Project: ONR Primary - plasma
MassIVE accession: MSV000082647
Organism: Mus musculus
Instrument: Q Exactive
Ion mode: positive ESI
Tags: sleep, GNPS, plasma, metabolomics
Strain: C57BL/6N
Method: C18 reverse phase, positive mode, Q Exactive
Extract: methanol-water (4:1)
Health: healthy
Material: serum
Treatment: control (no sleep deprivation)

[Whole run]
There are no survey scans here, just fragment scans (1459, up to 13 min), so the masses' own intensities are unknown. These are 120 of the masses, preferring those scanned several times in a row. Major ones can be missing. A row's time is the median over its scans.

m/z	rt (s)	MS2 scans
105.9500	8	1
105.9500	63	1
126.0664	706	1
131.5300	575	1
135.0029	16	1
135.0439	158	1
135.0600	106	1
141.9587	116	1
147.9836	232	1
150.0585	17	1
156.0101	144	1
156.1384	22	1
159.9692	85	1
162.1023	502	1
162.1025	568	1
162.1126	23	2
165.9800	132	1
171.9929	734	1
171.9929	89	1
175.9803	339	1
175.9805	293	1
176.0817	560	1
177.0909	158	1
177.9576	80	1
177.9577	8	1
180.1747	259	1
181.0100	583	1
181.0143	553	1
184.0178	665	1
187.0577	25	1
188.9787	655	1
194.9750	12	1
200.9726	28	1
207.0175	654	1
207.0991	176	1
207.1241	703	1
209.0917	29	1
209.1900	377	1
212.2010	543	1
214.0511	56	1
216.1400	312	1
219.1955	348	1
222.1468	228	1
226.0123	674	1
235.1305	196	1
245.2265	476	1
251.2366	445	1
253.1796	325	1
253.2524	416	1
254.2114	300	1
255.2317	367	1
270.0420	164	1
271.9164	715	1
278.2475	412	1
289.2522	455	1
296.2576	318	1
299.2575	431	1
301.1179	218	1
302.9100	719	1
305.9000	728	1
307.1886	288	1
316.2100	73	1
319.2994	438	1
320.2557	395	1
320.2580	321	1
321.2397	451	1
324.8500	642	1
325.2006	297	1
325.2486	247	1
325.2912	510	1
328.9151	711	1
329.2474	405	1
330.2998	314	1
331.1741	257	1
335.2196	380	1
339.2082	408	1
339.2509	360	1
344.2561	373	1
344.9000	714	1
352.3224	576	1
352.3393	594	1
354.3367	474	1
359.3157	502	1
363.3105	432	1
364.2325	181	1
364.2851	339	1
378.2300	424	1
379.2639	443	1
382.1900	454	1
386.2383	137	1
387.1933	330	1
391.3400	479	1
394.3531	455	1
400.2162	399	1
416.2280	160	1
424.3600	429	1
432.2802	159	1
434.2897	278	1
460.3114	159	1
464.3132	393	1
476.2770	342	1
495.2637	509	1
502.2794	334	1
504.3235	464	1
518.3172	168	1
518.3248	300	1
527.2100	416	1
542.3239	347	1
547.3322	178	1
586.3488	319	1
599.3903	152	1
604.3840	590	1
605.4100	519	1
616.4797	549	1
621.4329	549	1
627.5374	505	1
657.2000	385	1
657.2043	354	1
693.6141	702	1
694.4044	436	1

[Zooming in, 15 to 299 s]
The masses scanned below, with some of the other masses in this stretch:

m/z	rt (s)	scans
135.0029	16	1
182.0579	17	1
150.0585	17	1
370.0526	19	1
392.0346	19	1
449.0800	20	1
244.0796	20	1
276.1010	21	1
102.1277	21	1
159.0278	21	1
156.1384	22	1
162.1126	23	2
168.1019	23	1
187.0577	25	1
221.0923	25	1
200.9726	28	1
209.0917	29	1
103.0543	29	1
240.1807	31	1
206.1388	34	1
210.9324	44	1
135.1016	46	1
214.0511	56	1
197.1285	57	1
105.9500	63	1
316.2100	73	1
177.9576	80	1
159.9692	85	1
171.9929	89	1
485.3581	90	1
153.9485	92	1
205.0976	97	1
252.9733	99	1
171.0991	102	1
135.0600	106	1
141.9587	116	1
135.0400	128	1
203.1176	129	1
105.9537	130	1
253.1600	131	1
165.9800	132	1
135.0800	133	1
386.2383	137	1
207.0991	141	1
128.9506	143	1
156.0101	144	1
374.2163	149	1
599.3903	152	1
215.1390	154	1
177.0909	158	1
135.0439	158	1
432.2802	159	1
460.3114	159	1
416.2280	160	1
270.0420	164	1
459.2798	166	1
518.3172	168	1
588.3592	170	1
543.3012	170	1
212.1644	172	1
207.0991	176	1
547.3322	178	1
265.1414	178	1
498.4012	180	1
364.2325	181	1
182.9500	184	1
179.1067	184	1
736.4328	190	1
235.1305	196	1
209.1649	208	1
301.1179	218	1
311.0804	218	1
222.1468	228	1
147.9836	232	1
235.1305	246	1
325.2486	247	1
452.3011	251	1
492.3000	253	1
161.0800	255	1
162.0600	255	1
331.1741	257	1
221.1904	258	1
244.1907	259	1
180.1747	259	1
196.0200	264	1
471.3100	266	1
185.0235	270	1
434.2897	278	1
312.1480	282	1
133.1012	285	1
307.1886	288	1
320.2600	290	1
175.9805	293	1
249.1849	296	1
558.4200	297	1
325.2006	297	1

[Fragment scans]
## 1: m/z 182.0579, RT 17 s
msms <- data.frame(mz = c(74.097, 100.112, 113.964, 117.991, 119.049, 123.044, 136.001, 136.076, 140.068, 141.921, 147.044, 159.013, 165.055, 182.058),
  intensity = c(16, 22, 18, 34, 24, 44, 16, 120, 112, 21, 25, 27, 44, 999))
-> Ion formula probably C10H9NNaO+. This ion alone may not settle the call.

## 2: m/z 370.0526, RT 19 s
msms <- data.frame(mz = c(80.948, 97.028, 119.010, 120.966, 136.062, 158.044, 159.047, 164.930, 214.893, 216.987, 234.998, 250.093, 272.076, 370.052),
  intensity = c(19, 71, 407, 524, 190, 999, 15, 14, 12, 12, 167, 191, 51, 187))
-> [M+Na]+, C10H14N5O7P, n1(C2OC(COP(=O)(O)O)C(O)C2O)cnc2c(N)ncnc21, adenosine 5'-monophosphate [level 2]. Class: Nucleosides, nucleotides, and analogues / Purine nucleotides.
Annotated peaks:
- 97.028 C5H5O2+
- 119.010 C5H4NaO2+
- 136.062 C5H6N5+ protonated adenine
- 370.052 C10H14N5NaO7P+ (precursor)

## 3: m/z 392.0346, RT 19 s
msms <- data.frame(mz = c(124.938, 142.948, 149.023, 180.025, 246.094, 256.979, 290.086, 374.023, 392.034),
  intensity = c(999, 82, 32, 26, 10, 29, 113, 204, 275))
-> Comes out with scan 2, and together they fit one molecule, C10H14N5O7P, as [M+Na]+ there and [M+2Na-H]+ here. From this scan alone: Losses from the precursor: H2O to 374.023. No confident formula. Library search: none.

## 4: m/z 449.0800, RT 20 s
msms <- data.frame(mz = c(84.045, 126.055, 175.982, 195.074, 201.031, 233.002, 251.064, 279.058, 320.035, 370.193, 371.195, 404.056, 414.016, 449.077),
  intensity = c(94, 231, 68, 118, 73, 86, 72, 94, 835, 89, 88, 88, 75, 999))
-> Low-mass fragments fit 126.055 C6H8NO2+, 84.045 C4H6NO+. No confident formula. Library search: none.

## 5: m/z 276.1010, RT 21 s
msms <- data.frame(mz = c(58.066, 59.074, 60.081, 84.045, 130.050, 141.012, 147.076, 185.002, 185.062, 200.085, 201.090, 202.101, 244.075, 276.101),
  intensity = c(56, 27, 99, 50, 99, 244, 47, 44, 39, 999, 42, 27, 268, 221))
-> Losses from the precursor: CH4O to 244.075. Formula candidates: C10H18N3O4S+, score 0.64. Top candidate: [M+H]+ of C10H17N3O4S. Assuming C10H18N3O4S+: assigned ions: 244.075 C9H14N3O3S+, 200.085 C8H14N3OS+, 147.076 C5H11N2O3+, 141.012 C5H5N2OS+, 130.050 C5H8NO3+, 84.045 C4H6NO+, 60.081 C3H10N+, 58.066 C3H8N+. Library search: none.

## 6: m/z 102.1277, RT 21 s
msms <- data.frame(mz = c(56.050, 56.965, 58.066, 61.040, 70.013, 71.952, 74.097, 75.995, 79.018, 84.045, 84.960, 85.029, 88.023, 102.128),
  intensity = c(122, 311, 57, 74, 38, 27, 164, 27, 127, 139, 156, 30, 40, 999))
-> Ion formula probably C6H16N+.

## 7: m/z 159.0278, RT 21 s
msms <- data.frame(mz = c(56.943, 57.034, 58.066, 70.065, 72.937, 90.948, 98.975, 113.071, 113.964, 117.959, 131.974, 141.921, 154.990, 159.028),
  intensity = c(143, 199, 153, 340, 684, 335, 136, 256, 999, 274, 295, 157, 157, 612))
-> Reads as inorganic or metal-containing ion. (p = 0.80)

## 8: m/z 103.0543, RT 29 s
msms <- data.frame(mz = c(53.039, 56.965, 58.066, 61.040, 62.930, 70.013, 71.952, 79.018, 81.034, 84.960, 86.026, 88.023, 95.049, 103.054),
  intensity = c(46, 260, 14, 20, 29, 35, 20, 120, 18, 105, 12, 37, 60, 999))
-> The ion is C8H7+. May be an in-source fragment.

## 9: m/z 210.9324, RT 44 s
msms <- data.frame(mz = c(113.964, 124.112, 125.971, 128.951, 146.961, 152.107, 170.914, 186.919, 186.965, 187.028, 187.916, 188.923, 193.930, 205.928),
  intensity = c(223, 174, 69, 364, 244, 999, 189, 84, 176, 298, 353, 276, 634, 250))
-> Reads as inorganic or metal-containing ion. (p = 0.80)

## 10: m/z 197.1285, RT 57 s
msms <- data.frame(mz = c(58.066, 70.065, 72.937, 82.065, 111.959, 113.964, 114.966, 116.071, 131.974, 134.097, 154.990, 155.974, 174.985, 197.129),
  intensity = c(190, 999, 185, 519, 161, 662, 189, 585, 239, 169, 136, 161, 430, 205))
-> Ion formula probably C10H17N2O2+. The call may need more than this one scan. (p = 0.84).
Annotated peaks:
- 58.066 C3H8N+
- 70.065 C4H8N+
- 82.065 C5H8N+
- 116.071 C5H10NO2+
- 134.097 C9H12N+
- 197.129 C10H17N2O2+ (precursor)

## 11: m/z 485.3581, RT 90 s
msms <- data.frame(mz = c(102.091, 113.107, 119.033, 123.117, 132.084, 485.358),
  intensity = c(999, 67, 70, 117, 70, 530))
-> Ion formula probably C26H49N2O6+. (p = 0.84).
Annotated peaks:
- 102.091 C5H12NO+
- 113.107 C6H13N2+
- 119.033 C4H7O4+
- 123.117 C9H15+
- 485.358 C26H49N2O6+ (precursor)
Ranked candidates for C26H48N2O6 [M+H]+:
- CC1(C)CC(OC(=O)CCC(=O)OC2CC(C)(C)N(CCO)C(C)(C)C2)CC(C)(C)N1CCO (23%)
- CC1(C)CC(C(CC(=O)O)(C(=O)O)C2CC(C)(C)N(CCO)C(C)(C)C2)CC(C)(C)N1CCO (11%)
- CC(O)N1C(C)(C)CC(OC(=O)CCC(=O)OC2CC(C)(C)N(C(C)O)C(C)(C)C2)CC1(C)C (8%)
- CCON1C(C)(C)CC(OC(=O)CCC(=O)OC2CC(C)(C)N(OCC)C(C)(C)C2)CC1(C)C (7%)
- CC(O)N1C(C)(C)CC(C(CC(=O)O)(C(=O)O)C2CC(C)(C)N(C(C)O)C(C)(C)C2)CC1(C)C (4%)
- none of these (47%)

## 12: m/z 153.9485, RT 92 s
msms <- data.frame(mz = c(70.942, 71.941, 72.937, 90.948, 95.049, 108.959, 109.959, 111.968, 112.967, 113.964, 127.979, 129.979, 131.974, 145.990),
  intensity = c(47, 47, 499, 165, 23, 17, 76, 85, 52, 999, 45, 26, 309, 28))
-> Reads as inorganic or metal-containing ion. (p = 0.80)

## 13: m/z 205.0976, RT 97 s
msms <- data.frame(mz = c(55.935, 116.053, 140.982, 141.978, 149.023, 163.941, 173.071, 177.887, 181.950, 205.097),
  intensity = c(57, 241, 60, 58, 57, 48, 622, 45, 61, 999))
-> C11H13N2O2+; most likely C11H12N2O2 as [M+H]+. No structure assigned. This scan alone may not settle the call. (p = 0.82).
Annotated peaks:
- 173.071 C10H9N2O+
- 205.097 C11H13N2O2+ (precursor)

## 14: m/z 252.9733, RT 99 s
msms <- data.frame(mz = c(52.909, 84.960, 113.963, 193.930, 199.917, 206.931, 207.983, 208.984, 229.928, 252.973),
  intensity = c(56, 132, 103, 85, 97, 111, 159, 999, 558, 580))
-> Reads as inorganic or metal-containing ion. (p = 0.80)

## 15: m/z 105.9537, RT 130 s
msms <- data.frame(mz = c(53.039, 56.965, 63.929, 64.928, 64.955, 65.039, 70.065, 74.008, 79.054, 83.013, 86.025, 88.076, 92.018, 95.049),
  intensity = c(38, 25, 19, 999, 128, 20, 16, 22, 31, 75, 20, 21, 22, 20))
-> Reads as inorganic or metal-containing ion. (p = 0.80)

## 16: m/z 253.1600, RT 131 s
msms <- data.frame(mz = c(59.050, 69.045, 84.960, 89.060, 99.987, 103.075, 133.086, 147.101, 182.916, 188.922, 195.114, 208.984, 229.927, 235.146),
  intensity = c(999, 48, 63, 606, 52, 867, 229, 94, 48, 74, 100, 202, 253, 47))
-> Low-mass fragments fit 133.086 C6H13O3+, 103.075 C5H11O2+, 89.060 C4H9O2+, 59.050 C3H7O+. Commonly read as 133.086 (polyethylene glycol unit), 89.060 (polyethylene glycol unit), though other structures fit. No confident formula. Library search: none.

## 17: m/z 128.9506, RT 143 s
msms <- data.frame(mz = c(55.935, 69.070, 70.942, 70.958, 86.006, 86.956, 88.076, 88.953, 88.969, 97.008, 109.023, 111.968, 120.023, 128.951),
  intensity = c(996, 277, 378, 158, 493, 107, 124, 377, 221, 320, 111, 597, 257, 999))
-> Reads as inorganic or metal-containing ion. (p = 0.80)

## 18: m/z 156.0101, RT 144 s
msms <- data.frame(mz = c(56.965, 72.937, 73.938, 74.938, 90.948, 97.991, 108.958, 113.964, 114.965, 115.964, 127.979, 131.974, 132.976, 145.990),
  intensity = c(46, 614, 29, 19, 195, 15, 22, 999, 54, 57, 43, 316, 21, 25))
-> Reads as inorganic or metal-containing ion. (p = 0.80)

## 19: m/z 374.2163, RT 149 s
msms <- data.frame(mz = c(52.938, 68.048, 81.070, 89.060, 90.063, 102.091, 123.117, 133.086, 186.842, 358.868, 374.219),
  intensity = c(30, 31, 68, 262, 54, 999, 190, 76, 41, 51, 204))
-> Low-mass fragments fit 133.086 C6H13O3+, 123.117 C9H15+, 102.091 C5H12NO+, 89.060 C4H9O2+, 81.070 C6H9+. Commonly read as 89.060 (polyethylene glycol unit), though other structures fit. Formula candidates: C18H32NO7+, score 0.29. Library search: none.

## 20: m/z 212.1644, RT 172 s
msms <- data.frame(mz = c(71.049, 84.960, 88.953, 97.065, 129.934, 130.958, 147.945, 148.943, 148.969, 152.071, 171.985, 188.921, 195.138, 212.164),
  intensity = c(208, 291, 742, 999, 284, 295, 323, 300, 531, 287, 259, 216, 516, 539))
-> The ion is C12H22NO2+. This scan alone may not settle the call. Much of the strong signal is not assigned to this ion.

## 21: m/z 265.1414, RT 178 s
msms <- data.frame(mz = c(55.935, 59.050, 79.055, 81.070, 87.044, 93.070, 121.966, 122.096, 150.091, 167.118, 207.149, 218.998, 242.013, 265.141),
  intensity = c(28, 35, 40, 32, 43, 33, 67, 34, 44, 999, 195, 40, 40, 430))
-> Ion formula probably C13H22NaO4+. This scan alone may not settle the call.

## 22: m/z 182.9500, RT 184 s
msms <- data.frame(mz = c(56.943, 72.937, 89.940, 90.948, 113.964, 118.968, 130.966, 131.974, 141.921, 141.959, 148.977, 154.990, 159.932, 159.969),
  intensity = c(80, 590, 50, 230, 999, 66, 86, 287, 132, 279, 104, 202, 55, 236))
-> Reads as inorganic or metal-containing ion. (p = 0.80)

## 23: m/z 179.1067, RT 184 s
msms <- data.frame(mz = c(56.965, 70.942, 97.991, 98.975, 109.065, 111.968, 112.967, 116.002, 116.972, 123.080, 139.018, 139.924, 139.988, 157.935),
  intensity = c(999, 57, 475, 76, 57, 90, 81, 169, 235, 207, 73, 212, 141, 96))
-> C11H15O2+; most likely C11H14O2 as [M+H]+. No structure assigned. Much of the strong signal is not assigned to this ion.

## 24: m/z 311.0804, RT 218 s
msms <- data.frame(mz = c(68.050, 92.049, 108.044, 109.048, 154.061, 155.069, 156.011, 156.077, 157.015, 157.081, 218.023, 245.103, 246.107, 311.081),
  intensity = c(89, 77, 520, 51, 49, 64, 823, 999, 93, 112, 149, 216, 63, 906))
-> [M+H]+ of C12H14N4O4S, probably Sulfadimethoxine, COc1cc(NS(=O)(=O)c2ccc(N)cc2)nc(OC)n1. (p = 0.79). Likely class: Benzene and substituted derivatives.
Annotated peaks:
- 68.050 C4H6N+
- 92.049 C6H6N+
- 108.044 C6H6NO+
- 154.061 C6H8N3O2+
- 156.011 C6H6NO2S+
- 156.077 C6H10N3O2+
- 218.023 C6H8N3O4S+
- 245.103 C12H13N4O2+
- 311.081 C12H15N4O4S+ (precursor)
Ranked candidates for C12H14N4O4S [M+H]+:
- Sulfadimethoxine, COc1cc(NS(=O)(=O)c2ccc(N)cc2)nc(OC)n1 (79%)
- sulphamoprine, COc1cc(OC)nc(NS(=O)(=O)c2ccc(N)cc2)n1 (9%)
- Sulfadoxine, COc1ncnc(NS(=O)(=O)c2ccc(N)cc2)c1OC (5%)
- none of these (7%)

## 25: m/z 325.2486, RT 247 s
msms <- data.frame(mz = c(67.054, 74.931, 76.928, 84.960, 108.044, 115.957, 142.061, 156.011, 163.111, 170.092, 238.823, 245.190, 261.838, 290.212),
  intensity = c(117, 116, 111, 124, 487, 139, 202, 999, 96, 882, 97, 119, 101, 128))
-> Losses from the precursor: H2O + NH3 to 290.212. Low-mass fragments fit 108.044 C6H6NO+, 67.054 C5H7+. No confident formula. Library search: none.

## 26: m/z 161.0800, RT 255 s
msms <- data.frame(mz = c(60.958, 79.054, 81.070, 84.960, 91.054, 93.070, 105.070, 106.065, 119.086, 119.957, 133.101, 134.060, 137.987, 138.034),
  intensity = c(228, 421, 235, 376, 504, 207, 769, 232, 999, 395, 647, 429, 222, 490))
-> Low-mass fragments fit 93.070 C7H9+, 81.070 C6H9+. No confident formula. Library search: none.

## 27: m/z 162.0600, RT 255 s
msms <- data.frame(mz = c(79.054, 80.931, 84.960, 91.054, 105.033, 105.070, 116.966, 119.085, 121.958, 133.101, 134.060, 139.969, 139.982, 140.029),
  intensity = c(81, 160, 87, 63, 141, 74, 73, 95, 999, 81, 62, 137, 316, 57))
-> No confident formula. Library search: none.

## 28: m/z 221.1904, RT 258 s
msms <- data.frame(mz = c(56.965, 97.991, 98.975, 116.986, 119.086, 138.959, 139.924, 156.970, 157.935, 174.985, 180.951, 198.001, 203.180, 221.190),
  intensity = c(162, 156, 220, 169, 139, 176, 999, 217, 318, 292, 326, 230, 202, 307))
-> C15H25O+; most likely C15H24O as [M+H]+. No structure assigned. Much of the strong signal is not assigned to this ion.

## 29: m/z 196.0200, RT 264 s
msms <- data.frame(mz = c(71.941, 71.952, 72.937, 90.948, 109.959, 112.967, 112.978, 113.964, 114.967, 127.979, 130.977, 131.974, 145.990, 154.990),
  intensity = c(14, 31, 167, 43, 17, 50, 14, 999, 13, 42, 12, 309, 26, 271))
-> Reads as inorganic or metal-containing ion. (p = 0.80)

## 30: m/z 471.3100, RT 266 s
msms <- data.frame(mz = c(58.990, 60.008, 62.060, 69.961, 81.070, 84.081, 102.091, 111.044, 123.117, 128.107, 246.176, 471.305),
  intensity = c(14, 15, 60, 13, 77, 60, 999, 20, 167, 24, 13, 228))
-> Low-mass fragments fit 123.117 C9H15+, 102.091 C5H12NO+, 84.081 C5H10N+, 81.070 C6H9+, 62.060 C2H8NO+. No confident formula. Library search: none.

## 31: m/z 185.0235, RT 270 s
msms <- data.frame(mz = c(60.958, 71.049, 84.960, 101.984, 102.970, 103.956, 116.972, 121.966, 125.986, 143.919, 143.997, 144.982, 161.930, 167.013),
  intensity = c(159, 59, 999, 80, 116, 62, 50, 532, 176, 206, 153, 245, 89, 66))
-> Reads as inorganic or metal-containing ion. (p = 0.80)

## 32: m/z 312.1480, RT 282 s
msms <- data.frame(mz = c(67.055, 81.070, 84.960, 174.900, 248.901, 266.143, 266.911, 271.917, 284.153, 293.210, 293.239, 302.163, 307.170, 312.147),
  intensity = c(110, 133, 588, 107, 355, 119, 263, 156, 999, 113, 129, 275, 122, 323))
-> Losses from the precursor: CO to 284.153, CH2O2 to 266.143. Low-mass fragments fit 81.070 C6H9+, 67.055 C5H7+. No confident formula. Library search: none.

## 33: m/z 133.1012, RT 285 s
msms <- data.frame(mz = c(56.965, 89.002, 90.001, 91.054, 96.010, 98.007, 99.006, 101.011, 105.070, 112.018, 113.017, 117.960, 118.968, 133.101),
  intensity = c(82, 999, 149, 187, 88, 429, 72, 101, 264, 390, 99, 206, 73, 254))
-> The ion is C10H13+. Much of the strong signal is not assigned to this ion.

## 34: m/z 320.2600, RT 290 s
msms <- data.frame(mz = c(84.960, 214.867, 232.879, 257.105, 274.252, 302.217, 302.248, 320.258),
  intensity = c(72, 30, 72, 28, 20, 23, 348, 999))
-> C20H34NO2+; most likely C20H33NO2 as [M+H]+. No structure assigned. (p = 0.72).
Annotated peaks:
- 274.252 C19H32N+
- 302.248 C20H32NO+
- 320.258 C20H34NO2+ (precursor)

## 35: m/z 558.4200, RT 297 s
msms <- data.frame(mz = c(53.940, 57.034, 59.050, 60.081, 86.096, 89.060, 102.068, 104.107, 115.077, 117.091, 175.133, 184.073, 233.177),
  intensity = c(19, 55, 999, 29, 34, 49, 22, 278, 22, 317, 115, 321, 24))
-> Low-mass fragments fit 117.091 C6H13O2+, 104.107 C5H14NO+, 59.050 C3H7O+, 57.034 C3H5O+. Commonly read as 104.107 (choline), though other structures fit. No confident formula. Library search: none.

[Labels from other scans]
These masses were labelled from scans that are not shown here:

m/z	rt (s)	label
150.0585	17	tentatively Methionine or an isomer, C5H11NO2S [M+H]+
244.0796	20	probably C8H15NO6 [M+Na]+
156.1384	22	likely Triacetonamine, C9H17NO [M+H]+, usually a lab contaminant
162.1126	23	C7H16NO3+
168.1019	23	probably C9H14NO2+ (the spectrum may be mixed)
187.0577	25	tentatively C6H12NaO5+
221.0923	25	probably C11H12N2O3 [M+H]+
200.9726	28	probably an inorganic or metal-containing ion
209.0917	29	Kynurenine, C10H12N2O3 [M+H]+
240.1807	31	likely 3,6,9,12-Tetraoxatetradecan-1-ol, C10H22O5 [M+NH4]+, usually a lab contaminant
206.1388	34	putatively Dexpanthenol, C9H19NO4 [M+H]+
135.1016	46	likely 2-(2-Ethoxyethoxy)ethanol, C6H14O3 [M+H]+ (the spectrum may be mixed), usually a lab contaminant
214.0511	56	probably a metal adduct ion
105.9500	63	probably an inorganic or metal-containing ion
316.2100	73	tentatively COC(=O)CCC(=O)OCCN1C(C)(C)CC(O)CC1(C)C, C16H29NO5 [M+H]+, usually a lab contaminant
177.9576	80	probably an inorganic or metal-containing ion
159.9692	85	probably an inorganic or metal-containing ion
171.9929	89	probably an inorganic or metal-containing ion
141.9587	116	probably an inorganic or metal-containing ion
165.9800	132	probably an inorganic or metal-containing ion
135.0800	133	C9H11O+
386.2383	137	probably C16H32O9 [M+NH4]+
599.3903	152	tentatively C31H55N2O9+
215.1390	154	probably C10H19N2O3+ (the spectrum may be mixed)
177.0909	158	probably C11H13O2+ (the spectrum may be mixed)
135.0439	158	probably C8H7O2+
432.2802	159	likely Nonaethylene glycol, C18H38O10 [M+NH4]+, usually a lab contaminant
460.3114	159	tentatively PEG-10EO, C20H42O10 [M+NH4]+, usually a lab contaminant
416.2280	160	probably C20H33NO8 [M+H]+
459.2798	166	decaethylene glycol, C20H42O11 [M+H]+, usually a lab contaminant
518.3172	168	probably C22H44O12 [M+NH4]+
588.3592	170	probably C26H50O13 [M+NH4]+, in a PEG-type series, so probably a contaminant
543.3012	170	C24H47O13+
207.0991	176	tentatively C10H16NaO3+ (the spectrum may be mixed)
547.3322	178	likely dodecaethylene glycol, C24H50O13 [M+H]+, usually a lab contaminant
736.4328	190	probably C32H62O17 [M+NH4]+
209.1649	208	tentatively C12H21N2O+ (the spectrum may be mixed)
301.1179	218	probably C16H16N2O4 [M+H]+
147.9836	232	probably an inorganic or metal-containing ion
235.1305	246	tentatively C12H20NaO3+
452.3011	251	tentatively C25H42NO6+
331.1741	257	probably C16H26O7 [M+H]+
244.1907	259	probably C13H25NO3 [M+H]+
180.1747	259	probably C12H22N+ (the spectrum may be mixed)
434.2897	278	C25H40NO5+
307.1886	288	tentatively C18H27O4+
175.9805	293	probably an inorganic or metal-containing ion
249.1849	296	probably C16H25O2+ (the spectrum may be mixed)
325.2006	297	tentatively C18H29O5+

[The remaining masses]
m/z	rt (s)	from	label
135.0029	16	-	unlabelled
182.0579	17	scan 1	tentatively C10H9NNaO+
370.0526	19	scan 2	putatively adenosine 5'-monophosphate, C10H14N5O7P [M+Na]+
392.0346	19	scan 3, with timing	probably [M+2Na-H]+ of the molecule that gives 370.0526 (putatively adenosine 5'-monophosphate)
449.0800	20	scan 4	unlabelled
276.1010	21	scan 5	unlabelled
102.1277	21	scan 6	tentatively C6H16N+
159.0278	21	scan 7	probably an inorganic or metal-containing ion
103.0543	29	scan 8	probably C8H7+
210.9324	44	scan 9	probably an inorganic or metal-containing ion
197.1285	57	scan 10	tentatively C10H17N2O2+
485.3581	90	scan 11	tentatively C26H49N2O6+
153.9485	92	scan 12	probably an inorganic or metal-containing ion
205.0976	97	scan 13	probably C11H12N2O2 [M+H]+
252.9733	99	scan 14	probably an inorganic or metal-containing ion
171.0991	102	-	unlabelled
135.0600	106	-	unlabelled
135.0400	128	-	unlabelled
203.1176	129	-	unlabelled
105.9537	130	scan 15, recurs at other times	probably an inorganic or metal-containing ion (perhaps background, or a peak's tail)
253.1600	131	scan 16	unlabelled
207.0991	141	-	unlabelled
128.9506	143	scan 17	probably an inorganic or metal-containing ion
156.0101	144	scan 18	probably an inorganic or metal-containing ion
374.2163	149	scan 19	unlabelled
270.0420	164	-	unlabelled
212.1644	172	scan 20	probably C12H22NO2+ (the spectrum may be mixed)
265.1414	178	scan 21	tentatively C13H22NaO4+
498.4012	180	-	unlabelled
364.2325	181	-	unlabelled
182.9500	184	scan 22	probably an inorganic or metal-containing ion
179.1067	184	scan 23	probably C11H14O2 [M+H]+ (the spectrum may be mixed)
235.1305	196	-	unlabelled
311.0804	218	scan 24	likely Sulfadimethoxine, C12H14N4O4S [M+H]+, often an added standard
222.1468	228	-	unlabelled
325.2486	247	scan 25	unlabelled
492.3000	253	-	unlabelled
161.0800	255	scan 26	unlabelled
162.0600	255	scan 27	unlabelled
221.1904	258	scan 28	probably C15H24O [M+H]+ (the spectrum may be mixed)
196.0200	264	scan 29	probably an inorganic or metal-containing ion
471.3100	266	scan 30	unlabelled
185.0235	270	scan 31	probably an inorganic or metal-containing ion
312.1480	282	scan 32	unlabelled
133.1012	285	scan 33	probably C10H13+ (the spectrum may be mixed)
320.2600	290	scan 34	probably C20H33NO2 [M+H]+
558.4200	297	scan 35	unlabelled

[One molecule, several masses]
- At 19 s, 2 masses probably come from one molecule, putatively adenosine 5'-monophosphate (C10H14N5O7P): 370.0526 [M+Na]+ and 392.0346 [M+2Na-H]+.